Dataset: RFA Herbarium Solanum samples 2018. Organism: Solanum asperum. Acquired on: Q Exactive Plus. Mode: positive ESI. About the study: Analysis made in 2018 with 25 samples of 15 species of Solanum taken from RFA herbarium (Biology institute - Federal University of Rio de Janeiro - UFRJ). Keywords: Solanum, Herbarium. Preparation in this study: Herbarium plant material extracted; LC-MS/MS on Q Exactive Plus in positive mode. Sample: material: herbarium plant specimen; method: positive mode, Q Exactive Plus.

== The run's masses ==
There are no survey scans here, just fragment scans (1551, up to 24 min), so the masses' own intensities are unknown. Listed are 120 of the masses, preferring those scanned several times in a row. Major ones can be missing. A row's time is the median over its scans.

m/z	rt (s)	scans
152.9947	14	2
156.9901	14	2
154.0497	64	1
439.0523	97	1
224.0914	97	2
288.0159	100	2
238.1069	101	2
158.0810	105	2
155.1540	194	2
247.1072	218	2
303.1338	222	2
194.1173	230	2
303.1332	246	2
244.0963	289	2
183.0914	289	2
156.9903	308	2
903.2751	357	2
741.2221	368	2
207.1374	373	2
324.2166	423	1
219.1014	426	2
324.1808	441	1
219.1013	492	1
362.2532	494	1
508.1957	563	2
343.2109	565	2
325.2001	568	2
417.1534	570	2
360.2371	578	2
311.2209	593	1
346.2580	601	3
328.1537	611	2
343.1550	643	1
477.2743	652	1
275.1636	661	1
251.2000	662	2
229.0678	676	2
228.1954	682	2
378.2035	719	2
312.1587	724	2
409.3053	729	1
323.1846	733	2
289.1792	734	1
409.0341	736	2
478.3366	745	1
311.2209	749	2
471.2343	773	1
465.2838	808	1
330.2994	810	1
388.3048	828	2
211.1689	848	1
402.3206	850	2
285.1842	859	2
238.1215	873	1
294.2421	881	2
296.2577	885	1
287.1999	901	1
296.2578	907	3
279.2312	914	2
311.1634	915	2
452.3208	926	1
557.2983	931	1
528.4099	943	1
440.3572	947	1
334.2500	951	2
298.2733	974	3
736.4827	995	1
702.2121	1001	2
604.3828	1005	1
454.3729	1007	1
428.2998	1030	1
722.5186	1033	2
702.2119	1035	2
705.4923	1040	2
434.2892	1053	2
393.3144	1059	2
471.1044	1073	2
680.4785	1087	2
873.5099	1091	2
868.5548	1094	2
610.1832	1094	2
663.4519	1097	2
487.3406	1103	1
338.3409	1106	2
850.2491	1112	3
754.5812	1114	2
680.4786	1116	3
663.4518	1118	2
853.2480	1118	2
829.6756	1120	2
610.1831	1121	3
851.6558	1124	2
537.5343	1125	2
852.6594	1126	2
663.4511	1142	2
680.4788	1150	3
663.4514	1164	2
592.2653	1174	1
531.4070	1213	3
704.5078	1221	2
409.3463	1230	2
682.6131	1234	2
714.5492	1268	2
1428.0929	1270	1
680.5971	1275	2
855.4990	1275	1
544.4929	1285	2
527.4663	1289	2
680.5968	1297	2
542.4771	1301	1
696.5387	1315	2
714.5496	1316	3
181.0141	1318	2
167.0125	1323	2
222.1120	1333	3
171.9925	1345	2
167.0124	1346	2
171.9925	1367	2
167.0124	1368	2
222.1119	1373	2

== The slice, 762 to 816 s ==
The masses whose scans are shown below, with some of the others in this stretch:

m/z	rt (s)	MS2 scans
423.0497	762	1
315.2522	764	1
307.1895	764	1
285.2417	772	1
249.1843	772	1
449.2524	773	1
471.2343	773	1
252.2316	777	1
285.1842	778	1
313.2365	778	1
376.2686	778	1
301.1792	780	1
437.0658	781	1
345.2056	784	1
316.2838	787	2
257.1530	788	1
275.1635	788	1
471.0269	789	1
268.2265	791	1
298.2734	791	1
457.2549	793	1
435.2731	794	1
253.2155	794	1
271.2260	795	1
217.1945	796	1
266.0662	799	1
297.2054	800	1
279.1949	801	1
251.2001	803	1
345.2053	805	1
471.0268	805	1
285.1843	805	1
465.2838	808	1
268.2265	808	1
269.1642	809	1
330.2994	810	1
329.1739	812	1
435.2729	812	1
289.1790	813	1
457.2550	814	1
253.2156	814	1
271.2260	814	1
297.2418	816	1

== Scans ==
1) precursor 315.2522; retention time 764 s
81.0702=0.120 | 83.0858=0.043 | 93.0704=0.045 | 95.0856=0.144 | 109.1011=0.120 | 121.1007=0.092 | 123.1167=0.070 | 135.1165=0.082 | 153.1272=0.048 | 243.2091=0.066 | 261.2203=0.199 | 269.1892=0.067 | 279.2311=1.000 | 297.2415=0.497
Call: Composition C18H35O4+; not identified further.
Peaks:
81.0702 C6H9+
83.0858 C6H11+
93.0704 C7H9+
95.0856 C7H11+
109.1011 C8H13+
121.1007 C9H13+
123.1167 C9H15+
135.1165 C10H15+
153.1272 C10H17O+
261.2203 C18H29O+ (3 H2O lost)
279.2311 C18H31O2+ (2 H2O lost)
297.2415 C18H33O3+ (H2O lost)

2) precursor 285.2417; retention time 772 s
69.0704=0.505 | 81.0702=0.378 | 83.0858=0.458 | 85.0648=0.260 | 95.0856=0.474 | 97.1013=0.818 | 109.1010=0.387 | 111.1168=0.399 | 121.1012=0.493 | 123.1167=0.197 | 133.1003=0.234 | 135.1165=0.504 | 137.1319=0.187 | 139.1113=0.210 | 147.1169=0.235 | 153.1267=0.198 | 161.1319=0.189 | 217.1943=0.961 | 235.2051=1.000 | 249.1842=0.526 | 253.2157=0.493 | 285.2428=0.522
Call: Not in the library, but it fragments like Methyl 12-hydroxyoctadecanoate (CCCCCCC(O)CCCCCCCCCCC(=O)OC) offset by -30.0470 = -C2H6. That gives C17H32O3 ([M+H]+). The formula is firmer than the structure.
Peaks:
69.0704 C5H9+
81.0702 C6H9+
83.0858 C6H11+
85.0648 C5H9O+
95.0856 C7H11+
97.1013 C7H13+
109.1010 C8H13+
111.1168 C8H15+
121.1012 C9H13+
123.1167 C9H15+
133.1003 C10H13+
135.1165 C10H15+
137.1319 C10H17+
139.1113 C9H15O+
147.1169 C11H15+
153.1267 C10H17O+
217.1943 C16H25+
235.2051 C16H27O+
285.2428 C17H33O3+ (precursor)

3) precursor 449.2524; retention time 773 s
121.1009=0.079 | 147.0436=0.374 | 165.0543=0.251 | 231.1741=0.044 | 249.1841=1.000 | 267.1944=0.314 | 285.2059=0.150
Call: Ion C25H37O7+, likely [M+H]+ of C25H36O7; structure open.
Peaks:
121.1009 C9H13+
147.0436 C9H7O2+
165.0543 C9H9O3+
231.1741 C16H23O+
249.1841 C16H25O2+
267.1944 C16H27O3+
285.2059 C16H29O4+

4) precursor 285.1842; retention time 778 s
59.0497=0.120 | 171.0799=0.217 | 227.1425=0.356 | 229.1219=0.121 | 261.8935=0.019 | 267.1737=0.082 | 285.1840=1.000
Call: Composition C19H25O2+; not identified further.
Peaks:
59.0497 C3H7O+
171.0799 C12H11O+
227.1425 C16H19O+ (C3H6O lost)
229.1219 C15H17O2+ (C4H8 lost)
267.1737 C19H23O+ (H2O lost)
285.1840 C19H25O2+ (precursor)

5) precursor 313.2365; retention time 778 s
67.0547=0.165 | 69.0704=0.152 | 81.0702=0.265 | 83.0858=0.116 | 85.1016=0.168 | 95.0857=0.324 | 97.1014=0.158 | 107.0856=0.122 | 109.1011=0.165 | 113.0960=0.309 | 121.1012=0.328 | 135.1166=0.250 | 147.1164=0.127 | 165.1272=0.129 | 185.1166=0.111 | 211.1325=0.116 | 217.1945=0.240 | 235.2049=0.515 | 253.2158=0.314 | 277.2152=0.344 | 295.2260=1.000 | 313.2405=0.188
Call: Composition C18H33O4+; not identified further.
Peaks:
67.0547 C5H7+
69.0704 C5H9+
81.0702 C6H9+
83.0858 C6H11+
85.1016 C6H13+
95.0857 C7H11+
97.1014 C7H13+
107.0856 C8H11+
109.1011 C8H13+
113.0960 C7H13O+
121.1012 C9H13+
135.1166 C10H15+
147.1164 C11H15+
165.1272 C11H17O+
185.1166 C10H17O3+
211.1325 C12H19O3+
217.1945 C16H25+
235.2049 C16H27O+ (C2H6O3 lost)
253.2158 C16H29O2+ (C2H4O2 lost)
277.2152 C18H29O2+ (2 H2O lost)
295.2260 C18H31O3+ (H2O lost)
313.2405 C18H33O4+ (precursor)

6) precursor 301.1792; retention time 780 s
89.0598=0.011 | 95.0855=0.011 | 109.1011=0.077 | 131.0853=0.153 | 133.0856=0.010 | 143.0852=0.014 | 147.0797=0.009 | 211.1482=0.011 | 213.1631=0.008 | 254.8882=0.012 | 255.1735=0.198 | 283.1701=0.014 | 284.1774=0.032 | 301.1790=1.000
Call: Composition C19H25O3+; not identified further. Likely class: Prenol lipids.
Peaks:
95.0855 C7H11+
109.1011 C8H13+
131.0853 C10H11+
143.0852 C11H11+
147.0797 C10H11O+
211.1482 C16H19+ (C3H6O3 lost)
213.1631 C16H21+ (C3H4O3 lost)
255.1735 C18H23O+ (CH2O2 lost)
284.1774 C19H24O2+•
301.1790 C19H25O3+ (precursor)

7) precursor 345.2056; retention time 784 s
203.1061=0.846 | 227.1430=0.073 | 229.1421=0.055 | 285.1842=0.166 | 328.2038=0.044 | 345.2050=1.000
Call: Composition C21H29O4+; not identified further.
Peaks:
203.1061 C13H15O2+
227.1430 C16H19O+
285.1842 C19H25O2+ (C2H4O2 lost)
345.2050 C21H29O4+ (precursor)

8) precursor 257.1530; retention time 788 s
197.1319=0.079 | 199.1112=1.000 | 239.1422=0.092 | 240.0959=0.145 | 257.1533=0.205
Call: Composition C17H21O2+; not identified further.
Peaks:
197.1319 C15H17+ (C2H4O2 lost)
199.1112 C14H15O+ (C3H6O lost)
239.1422 C17H19O+ (H2O lost)
257.1533 C17H21O2+ (precursor)

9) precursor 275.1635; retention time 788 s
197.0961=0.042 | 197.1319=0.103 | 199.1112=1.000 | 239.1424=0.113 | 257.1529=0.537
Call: Composition C17H23O3+; not identified further.
Peaks:
197.0961 C14H13O+
197.1319 C15H17+ (C2H6O3 lost)
199.1112 C14H15O+ (C3H8O2 lost)
239.1424 C17H19O+ (2 H2O lost)
257.1529 C17H21O2+ (H2O lost)

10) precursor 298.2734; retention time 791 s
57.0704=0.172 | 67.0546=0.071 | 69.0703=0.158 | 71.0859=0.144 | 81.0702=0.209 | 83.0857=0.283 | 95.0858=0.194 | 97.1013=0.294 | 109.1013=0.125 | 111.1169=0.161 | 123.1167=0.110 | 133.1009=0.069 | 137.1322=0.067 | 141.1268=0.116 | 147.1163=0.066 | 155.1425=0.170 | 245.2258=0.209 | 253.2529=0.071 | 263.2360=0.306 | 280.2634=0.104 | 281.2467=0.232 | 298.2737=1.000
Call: Composition C18H36NO2+; not identified further.
Peaks:
57.0704 C4H9+
67.0546 C5H7+
69.0703 C5H9+
71.0859 C5H11+
81.0702 C6H9+
83.0857 C6H11+
95.0858 C7H11+
97.1013 C7H13+
109.1013 C8H13+
111.1169 C8H15+
123.1167 C9H15+
133.1009 C10H13+
137.1322 C10H17+
141.1268 C9H17O+
147.1163 C11H15+
155.1425 C10H19O+
245.2258 C18H29+ (2 H2O + NH3 lost)
253.2529 C17H33O+ (CH3NO lost)
263.2360 C18H31O+ (H2O + NH3 lost)
280.2634 C18H34NO+ (H2O lost)
281.2467 C18H33O2+ (NH3 lost)
298.2737 C18H36NO2+ (precursor)

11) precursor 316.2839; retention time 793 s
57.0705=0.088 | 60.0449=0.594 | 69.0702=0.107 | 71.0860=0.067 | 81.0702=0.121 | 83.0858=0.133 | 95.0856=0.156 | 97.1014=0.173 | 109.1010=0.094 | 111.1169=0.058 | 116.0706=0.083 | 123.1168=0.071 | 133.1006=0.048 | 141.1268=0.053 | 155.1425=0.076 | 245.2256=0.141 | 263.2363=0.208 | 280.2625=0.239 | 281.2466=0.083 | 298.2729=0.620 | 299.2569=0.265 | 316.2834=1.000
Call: Composition C18H38NO3+; not identified further.
Peaks:
57.0705 C4H9+
69.0702 C5H9+
71.0860 C5H11+
81.0702 C6H9+
83.0858 C6H11+
95.0856 C7H11+
97.1014 C7H13+
109.1010 C8H13+
111.1169 C8H15+
123.1168 C9H15+
133.1006 C10H13+
141.1268 C9H17O+
155.1425 C10H19O+
245.2256 C18H29+
263.2363 C18H31O+ (2 H2O + NH3 lost)
280.2625 C18H34NO+ (2 H2O lost)
281.2466 C18H33O2+ (H2O + NH3 lost)
298.2729 C18H36NO2+ (H2O lost)
299.2569 C18H35O3+ (NH3 lost)
316.2834 C18H38NO3+ (precursor)

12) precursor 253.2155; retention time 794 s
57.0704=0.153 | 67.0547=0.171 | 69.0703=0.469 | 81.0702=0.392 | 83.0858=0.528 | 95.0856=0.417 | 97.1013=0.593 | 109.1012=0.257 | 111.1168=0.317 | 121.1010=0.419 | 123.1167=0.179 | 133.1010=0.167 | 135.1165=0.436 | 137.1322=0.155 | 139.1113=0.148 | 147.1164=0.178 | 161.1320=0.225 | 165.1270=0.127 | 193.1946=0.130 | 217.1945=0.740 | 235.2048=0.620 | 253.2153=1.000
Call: Composition C16H29O2+; not identified further. Likely class: Fatty Acyls.
Peaks:
57.0704 C4H9+
67.0547 C5H7+
69.0703 C5H9+
81.0702 C6H9+
83.0858 C6H11+
95.0856 C7H11+
97.1013 C7H13+
109.1012 C8H13+
111.1168 C8H15+
121.1010 C9H13+
123.1167 C9H15+
133.1010 C10H13+
135.1165 C10H15+
137.1322 C10H17+
139.1113 C9H15O+
165.1270 C11H17O+ (C5H12O lost)
193.1946 C14H25+ (C2H4O2 lost)
217.1945 C16H25+ (2 H2O lost)
235.2048 C16H27O+ (H2O lost)
253.2153 C16H29O2+ (precursor)

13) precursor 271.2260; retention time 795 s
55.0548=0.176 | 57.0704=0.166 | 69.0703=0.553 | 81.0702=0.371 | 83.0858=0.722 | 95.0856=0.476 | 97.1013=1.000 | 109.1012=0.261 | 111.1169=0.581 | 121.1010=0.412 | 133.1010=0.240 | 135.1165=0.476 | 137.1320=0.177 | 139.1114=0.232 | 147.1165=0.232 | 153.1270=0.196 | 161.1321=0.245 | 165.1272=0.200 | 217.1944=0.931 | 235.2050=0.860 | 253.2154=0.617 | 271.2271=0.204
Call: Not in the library, but it fragments like 16-hydroxypalmitic acid (O=C(O)CCCCCCCCCCCCCCCO) offset by -2.0157 = -H2. Formula C16H30O3, [M+H]+. Likely change: two fewer hydrogens (one more ring or double bond). Treat the relationship as a lead only.
Peaks:
55.0548 C4H7+
57.0704 C4H9+
69.0703 C5H9+
81.0702 C6H9+
83.0858 C6H11+
95.0856 C7H11+
97.1013 C7H13+
109.1012 C8H13+
111.1169 C8H15+
121.1010 C9H13+
133.1010 C10H13+
135.1165 C10H15+
137.1320 C10H17+
139.1114 C9H15O+
147.1165 C11H15+
153.1270 C10H17O+
217.1944 C16H25+ (3 H2O lost)
235.2050 C16H27O+ (2 H2O lost)
253.2154 C16H29O2+ (H2O lost)
271.2271 C16H31O3+ (precursor)

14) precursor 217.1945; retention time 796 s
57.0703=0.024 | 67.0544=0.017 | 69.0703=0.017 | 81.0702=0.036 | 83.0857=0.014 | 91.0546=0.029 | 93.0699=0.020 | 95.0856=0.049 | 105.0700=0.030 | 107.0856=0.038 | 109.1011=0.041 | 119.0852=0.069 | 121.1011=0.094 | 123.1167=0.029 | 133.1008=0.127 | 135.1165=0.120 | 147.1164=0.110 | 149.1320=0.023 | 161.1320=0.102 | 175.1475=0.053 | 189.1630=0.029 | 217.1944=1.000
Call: Composition C16H25+; not identified further.
Peaks:
57.0703 C4H9+
67.0544 C5H7+
69.0703 C5H9+
81.0702 C6H9+
83.0857 C6H11+
91.0546 C7H7+
93.0699 C7H9+
95.0856 C7H11+
105.0700 C8H9+
107.0856 C8H11+
109.1011 C8H13+
119.0852 C9H11+ (C7H14 lost)
121.1011 C9H13+ (C7H12 lost)
123.1167 C9H15+ (C7H10 lost)
133.1008 C10H13+ (C6H12 lost)
135.1165 C10H15+ (C6H10 lost)
147.1164 C11H15+ (C5H10 lost)
149.1320 C11H17+ (C5H8 lost)
161.1320 C12H17+ (C4H8 lost)
175.1475 C13H19+ (C3H6 lost)
189.1630 C14H21+ (C2H4 lost)
217.1944 C16H25+ (precursor)

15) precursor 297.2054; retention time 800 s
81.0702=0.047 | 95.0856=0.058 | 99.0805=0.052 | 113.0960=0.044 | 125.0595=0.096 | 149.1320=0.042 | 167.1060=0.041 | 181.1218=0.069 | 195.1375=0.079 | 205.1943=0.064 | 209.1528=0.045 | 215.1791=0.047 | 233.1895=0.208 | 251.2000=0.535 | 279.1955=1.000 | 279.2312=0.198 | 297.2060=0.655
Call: Composition C17H29O4+; not identified further.
Peaks:
81.0702 C6H9+
95.0856 C7H11+
99.0805 C6H11O+
113.0960 C7H13O+
125.0595 C7H9O2+
149.1320 C11H17+
167.1060 C10H15O2+
181.1218 C11H17O2+
195.1375 C12H19O2+
205.1943 C15H25+ (C2H4O4 lost)
209.1528 C13H21O2+ (C4H8O2 lost)
215.1791 C16H23+
233.1895 C16H25O+ (CH2O2 + H2O lost)
251.2000 C16H27O2+ (CH2O2 lost)
279.1955 C17H27O3+ (H2O lost)
297.2060 C17H29O4+ (precursor)

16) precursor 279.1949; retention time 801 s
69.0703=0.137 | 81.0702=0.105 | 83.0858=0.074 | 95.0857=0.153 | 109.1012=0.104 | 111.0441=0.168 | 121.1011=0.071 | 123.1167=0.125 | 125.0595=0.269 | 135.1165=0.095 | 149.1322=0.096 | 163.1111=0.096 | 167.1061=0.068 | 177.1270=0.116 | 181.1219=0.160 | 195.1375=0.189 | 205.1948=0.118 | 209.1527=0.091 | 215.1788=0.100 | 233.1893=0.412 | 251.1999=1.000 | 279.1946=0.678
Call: Composition C17H27O3+; not identified further.
Peaks:
69.0703 C5H9+
81.0702 C6H9+
83.0858 C6H11+
95.0857 C7H11+
109.1012 C8H13+
111.0441 C6H7O2+
121.1011 C9H13+
123.1167 C9H15+
125.0595 C7H9O2+
135.1165 C10H15+
149.1322 C11H17+
163.1111 C11H15O+
167.1061 C10H15O2+
177.1270 C12H17O+
181.1219 C11H17O2+ (C6H10O lost)
195.1375 C12H19O2+ (C5H8O lost)
205.1948 C15H25+ (C2H2O3 lost)
209.1527 C13H21O2+ (C4H6O lost)
215.1788 C16H23+ (CH2O2 + H2O lost)
233.1893 C16H25O+ (CH2O2 lost)
251.1999 C16H27O2+ (CO lost)
279.1946 C17H27O3+ (precursor)

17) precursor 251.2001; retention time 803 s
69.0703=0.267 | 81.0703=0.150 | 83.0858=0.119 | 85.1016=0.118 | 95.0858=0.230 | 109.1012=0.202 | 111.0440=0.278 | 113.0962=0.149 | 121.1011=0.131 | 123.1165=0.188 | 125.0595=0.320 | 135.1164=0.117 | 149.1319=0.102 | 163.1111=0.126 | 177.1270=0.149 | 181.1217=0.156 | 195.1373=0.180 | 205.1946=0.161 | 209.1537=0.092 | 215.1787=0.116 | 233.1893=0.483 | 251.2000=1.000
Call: Composition C16H27O2+; not identified further.
Peaks:
69.0703 C5H9+
81.0703 C6H9+
83.0858 C6H11+
85.1016 C6H13+
95.0858 C7H11+
109.1012 C8H13+
111.0440 C6H7O2+
113.0962 C7H13O+
121.1011 C9H13+
123.1165 C9H15+
125.0595 C7H9O2+
135.1164 C10H15+
149.1319 C11H17+
163.1111 C11H15O+ (C5H12O lost)
177.1270 C12H17O+ (C4H10O lost)
181.1217 C11H17O2+ (C5H10 lost)
195.1373 C12H19O2+ (C4H8 lost)
205.1946 C15H25+ (CH2O2 lost)
209.1537 C13H21O2+ (C3H6 lost)
215.1787 C16H23+ (2 H2O lost)
233.1893 C16H25O+ (H2O lost)
251.2000 C16H27O2+ (precursor)

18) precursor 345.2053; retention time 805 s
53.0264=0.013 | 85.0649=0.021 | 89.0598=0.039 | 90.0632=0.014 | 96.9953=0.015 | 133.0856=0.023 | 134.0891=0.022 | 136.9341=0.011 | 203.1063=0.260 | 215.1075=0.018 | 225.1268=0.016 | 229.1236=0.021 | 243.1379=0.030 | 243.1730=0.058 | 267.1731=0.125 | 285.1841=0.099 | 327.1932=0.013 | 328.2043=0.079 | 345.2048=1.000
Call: Ion C21H29O4+, likely [M+H]+ of C21H28O4; structure open. Likely class: Prenol lipids.
Possible structures for C21H28O4 [M+H]+ (probability):
COC(=O)C1(C)CCCC2(C)c3cc(OC)c(C(C)=O)cc3CCC12 (0.15)
COC(=O)C12CCCC(C)(C)C1CC=C1C=C(C(C)C)C(=O)C(O)=C12 (0.14)
COC(=O)C1(C)CCCC2(C)c3ccc(C(C)C)cc3C(=O)C(O)C12 (0.13)
Methyl 15-hydroxy-7-oxodehydroabietate, COC(=O)C1(C)CCCC2(C)c3ccc(C(C)(C)O)cc3C(=O)CC12 (0.06)
COC(=O)C1(C)CCCC2(C)c3ccc(C(C)C)cc3OC(=O)CC12 (0.05)
none of these (0.47)
Peaks:
85.0649 C5H9O+
203.1063 C13H15O2+
225.1268 C16H17O+
243.1379 C16H19O2+
243.1730 C17H23O+
267.1731 C19H23O+ (C2H6O3 lost)
285.1841 C19H25O2+ (C2H4O2 lost)
345.2048 C21H29O4+ (precursor)

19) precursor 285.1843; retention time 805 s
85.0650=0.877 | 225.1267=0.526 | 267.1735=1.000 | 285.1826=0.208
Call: Composition C19H25O2+; not identified further.
Peaks:
85.0650 C5H9O+
225.1267 C16H17O+ (C3H8O lost)
267.1735 C19H23O+ (H2O lost)
285.1826 C19H25O2+ (precursor)

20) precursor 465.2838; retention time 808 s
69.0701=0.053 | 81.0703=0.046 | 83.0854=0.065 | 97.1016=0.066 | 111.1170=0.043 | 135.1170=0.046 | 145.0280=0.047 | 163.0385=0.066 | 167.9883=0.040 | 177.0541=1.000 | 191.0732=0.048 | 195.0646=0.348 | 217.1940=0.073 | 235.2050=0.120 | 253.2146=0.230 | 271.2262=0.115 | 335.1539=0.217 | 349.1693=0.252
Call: Ion C26H41O7+, likely [M+H]+ of C26H40O7; structure open.
Possible structures for C26H40O7 [M+H]+ (probability):
COc1cc(C=CC(=O)OC(CCCCCCO)CCCCCCCCC(=O)O)ccc1O (in silico) (0.09)
COc1cc(C=CC(=O)OCCCCCCC(O)CCCCCCCCC(=O)O)ccc1O (in silico) (0.03)
none of these (0.88)
Peaks:
69.0701 C5H9+
81.0703 C6H9+
83.0854 C6H11+
97.1016 C7H13+
111.1170 C8H15+
135.1170 C10H15+
145.0280 C9H5O2+
163.0385 C9H7O3+
177.0541 C10H9O3+
195.0646 C10H11O4+
217.1940 C16H25+
235.2050 C16H27O+
271.2262 C16H31O3+

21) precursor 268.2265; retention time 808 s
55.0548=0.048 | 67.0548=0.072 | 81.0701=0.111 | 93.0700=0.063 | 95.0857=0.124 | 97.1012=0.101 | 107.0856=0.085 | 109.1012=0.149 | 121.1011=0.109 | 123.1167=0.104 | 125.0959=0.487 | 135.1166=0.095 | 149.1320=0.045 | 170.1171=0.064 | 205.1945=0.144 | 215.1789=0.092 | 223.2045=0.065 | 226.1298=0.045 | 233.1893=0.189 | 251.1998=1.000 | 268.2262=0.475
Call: Composition C16H30NO2+; not identified further.
Peaks:
55.0548 C4H7+
67.0548 C5H7+
81.0701 C6H9+
93.0700 C7H9+
95.0857 C7H11+
97.1012 C7H13+
107.0856 C8H11+
109.1012 C8H13+
121.1011 C9H13+
123.1167 C9H15+
125.0959 C8H13O+
135.1166 C10H15+
149.1320 C11H17+
170.1171 C9H16NO2+ (C7H14 lost)
205.1945 C15H25+ (CH5NO2 lost)
215.1789 C16H23+ (2 H2O + NH3 lost)
223.2045 C15H27O+ (CH3NO lost)
233.1893 C16H25O+ (H2O + NH3 lost)
251.1998 C16H27O2+ (NH3 lost)
268.2262 C16H30NO2+ (precursor)

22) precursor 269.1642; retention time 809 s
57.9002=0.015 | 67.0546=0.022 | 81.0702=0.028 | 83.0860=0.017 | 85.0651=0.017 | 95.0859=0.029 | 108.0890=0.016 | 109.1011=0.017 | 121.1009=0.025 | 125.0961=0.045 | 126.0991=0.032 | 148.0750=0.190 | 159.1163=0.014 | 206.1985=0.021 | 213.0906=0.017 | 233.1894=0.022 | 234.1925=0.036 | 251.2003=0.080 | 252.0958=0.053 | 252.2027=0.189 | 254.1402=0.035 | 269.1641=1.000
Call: Tentatively Michler`s ketone, CN(C)c1ccc(C(=O)c2ccc(N(C)C)cc2)cc1 (C17H20N2O, [M+H]+).

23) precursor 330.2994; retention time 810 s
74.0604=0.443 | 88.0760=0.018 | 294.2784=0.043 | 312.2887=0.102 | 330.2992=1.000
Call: Composition C19H40NO3+; not identified further.
Peaks:
74.0604 C3H8NO+
88.0760 C4H10NO+
294.2784 C19H36NO+ (2 H2O lost)
312.2887 C19H38NO2+ (H2O lost)
330.2992 C19H40NO3+ (precursor)

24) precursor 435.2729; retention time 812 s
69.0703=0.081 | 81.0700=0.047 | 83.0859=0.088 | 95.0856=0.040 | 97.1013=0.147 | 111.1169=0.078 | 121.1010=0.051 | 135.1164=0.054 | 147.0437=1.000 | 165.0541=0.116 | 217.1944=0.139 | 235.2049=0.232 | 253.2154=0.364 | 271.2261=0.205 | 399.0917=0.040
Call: Composition C25H39O6+; not identified further.
Peaks:
69.0703 C5H9+
81.0700 C6H9+
83.0859 C6H11+
95.0856 C7H11+
97.1013 C7H13+
111.1169 C8H15+
121.1010 C9H13+
135.1164 C10H15+
147.0437 C9H7O2+
165.0541 C9H9O3+
217.1944 C16H25+
235.2049 C16H27O+
253.2154 C16H29O2+
271.2261 C16H31O3+

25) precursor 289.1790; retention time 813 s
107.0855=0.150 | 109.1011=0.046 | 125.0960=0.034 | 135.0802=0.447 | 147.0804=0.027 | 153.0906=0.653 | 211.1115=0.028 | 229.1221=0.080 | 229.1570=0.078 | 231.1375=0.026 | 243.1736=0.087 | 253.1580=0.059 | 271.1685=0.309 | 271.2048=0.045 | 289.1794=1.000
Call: Composition C18H25O3+; not identified further.
Peaks:
107.0855 C8H11+
109.1011 C8H13+
125.0960 C8H13O+
135.0802 C9H11O+
147.0804 C10H11O+
153.0906 C9H13O2+
211.1115 C15H15O+
229.1221 C15H17O2+ (C3H8O lost)
231.1375 C15H19O2+ (C3H6O lost)
243.1736 C17H23O+ (CH2O2 lost)
253.1580 C18H21O+ (2 H2O lost)
271.1685 C18H23O2+ (H2O lost)
289.1794 C18H25O3+ (precursor)

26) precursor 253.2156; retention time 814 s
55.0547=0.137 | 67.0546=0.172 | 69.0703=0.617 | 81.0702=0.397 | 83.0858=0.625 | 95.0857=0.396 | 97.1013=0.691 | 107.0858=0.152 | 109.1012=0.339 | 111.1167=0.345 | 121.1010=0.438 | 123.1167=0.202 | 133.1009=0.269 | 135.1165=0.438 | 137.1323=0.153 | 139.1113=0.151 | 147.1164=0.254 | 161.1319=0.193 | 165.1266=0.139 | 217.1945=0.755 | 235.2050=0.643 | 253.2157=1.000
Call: Composition C16H29O2+; not identified further. Likely class: Fatty Acyls.
Peaks:
55.0547 C4H7+
67.0546 C5H7+
69.0703 C5H9+
81.0702 C6H9+
83.0858 C6H11+
95.0857 C7H11+
97.1013 C7H13+
107.0858 C8H11+
109.1012 C8H13+
111.1167 C8H15+
121.1010 C9H13+
123.1167 C9H15+
133.1009 C10H13+
135.1165 C10H15+
137.1323 C10H17+
139.1113 C9H15O+
165.1266 C11H17O+ (C5H12O lost)
217.1945 C16H25+ (2 H2O lost)
235.2050 C16H27O+ (H2O lost)
253.2157 C16H29O2+ (precursor)

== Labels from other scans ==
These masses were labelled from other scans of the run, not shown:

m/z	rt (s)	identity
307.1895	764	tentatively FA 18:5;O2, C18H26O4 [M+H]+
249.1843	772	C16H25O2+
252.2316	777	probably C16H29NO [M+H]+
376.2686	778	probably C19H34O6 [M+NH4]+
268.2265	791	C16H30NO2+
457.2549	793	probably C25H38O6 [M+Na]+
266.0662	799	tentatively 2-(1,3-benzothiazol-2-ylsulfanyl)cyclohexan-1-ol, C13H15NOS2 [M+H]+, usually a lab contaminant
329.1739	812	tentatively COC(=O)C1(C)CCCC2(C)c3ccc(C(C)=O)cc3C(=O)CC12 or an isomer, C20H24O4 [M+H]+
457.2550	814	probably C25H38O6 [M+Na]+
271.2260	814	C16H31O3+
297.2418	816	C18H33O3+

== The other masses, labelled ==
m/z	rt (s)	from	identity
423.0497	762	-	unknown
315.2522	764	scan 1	C18H35O4+
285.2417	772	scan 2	probably C17H32O3 [M+H]+
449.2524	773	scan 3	probably C25H36O7 [M+H]+
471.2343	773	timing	probably [M+Na]+ of the molecule that gives 449.2524 (C25H36O7)
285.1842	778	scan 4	C19H25O2+
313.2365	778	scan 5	C18H33O4+
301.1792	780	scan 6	C19H25O3+
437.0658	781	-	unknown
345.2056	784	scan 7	C21H29O4+
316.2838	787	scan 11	C18H38NO3+
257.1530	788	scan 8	C17H21O2+
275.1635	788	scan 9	C17H23O3+
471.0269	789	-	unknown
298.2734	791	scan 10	C18H36NO2+
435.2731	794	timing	probably [M+H]+ of the molecule that gives 457.2549 (C25H38O6)
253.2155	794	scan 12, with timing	probably [M+H-H2O]+ of the molecule that gives 271.2260 (C16H30O3)
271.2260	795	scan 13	probably C16H30O3 [M+H]+
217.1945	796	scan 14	C16H25+
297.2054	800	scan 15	C17H29O4+
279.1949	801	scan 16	C17H27O3+
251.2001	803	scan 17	C16H27O2+
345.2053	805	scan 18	probably C21H28O4 [M+H]+
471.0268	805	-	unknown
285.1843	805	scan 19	C19H25O2+
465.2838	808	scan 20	probably C26H40O7 [M+H]+
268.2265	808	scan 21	C16H30NO2+
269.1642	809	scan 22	tentatively Michler`s ketone, C17H20N2O [M+H]+, usually a lab contaminant
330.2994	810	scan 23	C19H40NO3+
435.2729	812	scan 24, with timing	probably [M+H]+ of the molecule that gives 457.2550 (C25H38O6)
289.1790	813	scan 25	C18H25O3+
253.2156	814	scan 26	C16H29O2+

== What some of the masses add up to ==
- At 773 s, 2 masses probably come from one molecule, C25H36O7: 449.2524 [M+H]+ and 471.2343 [M+Na]+.
- At 793 s, 2 masses probably come from one molecule, C25H38O6: 457.2549 [M+Na]+ and 435.2731 [M+H]+.
- At 795 s, 2 masses probably come from one molecule, C16H30O3: 271.2260 [M+H]+ and 253.2155 [M+H-H2O]+.
- At 814 s, 2 masses probably come from one molecule, C25H38O6: 457.2550 [M+Na]+ and 435.2729 [M+H]+.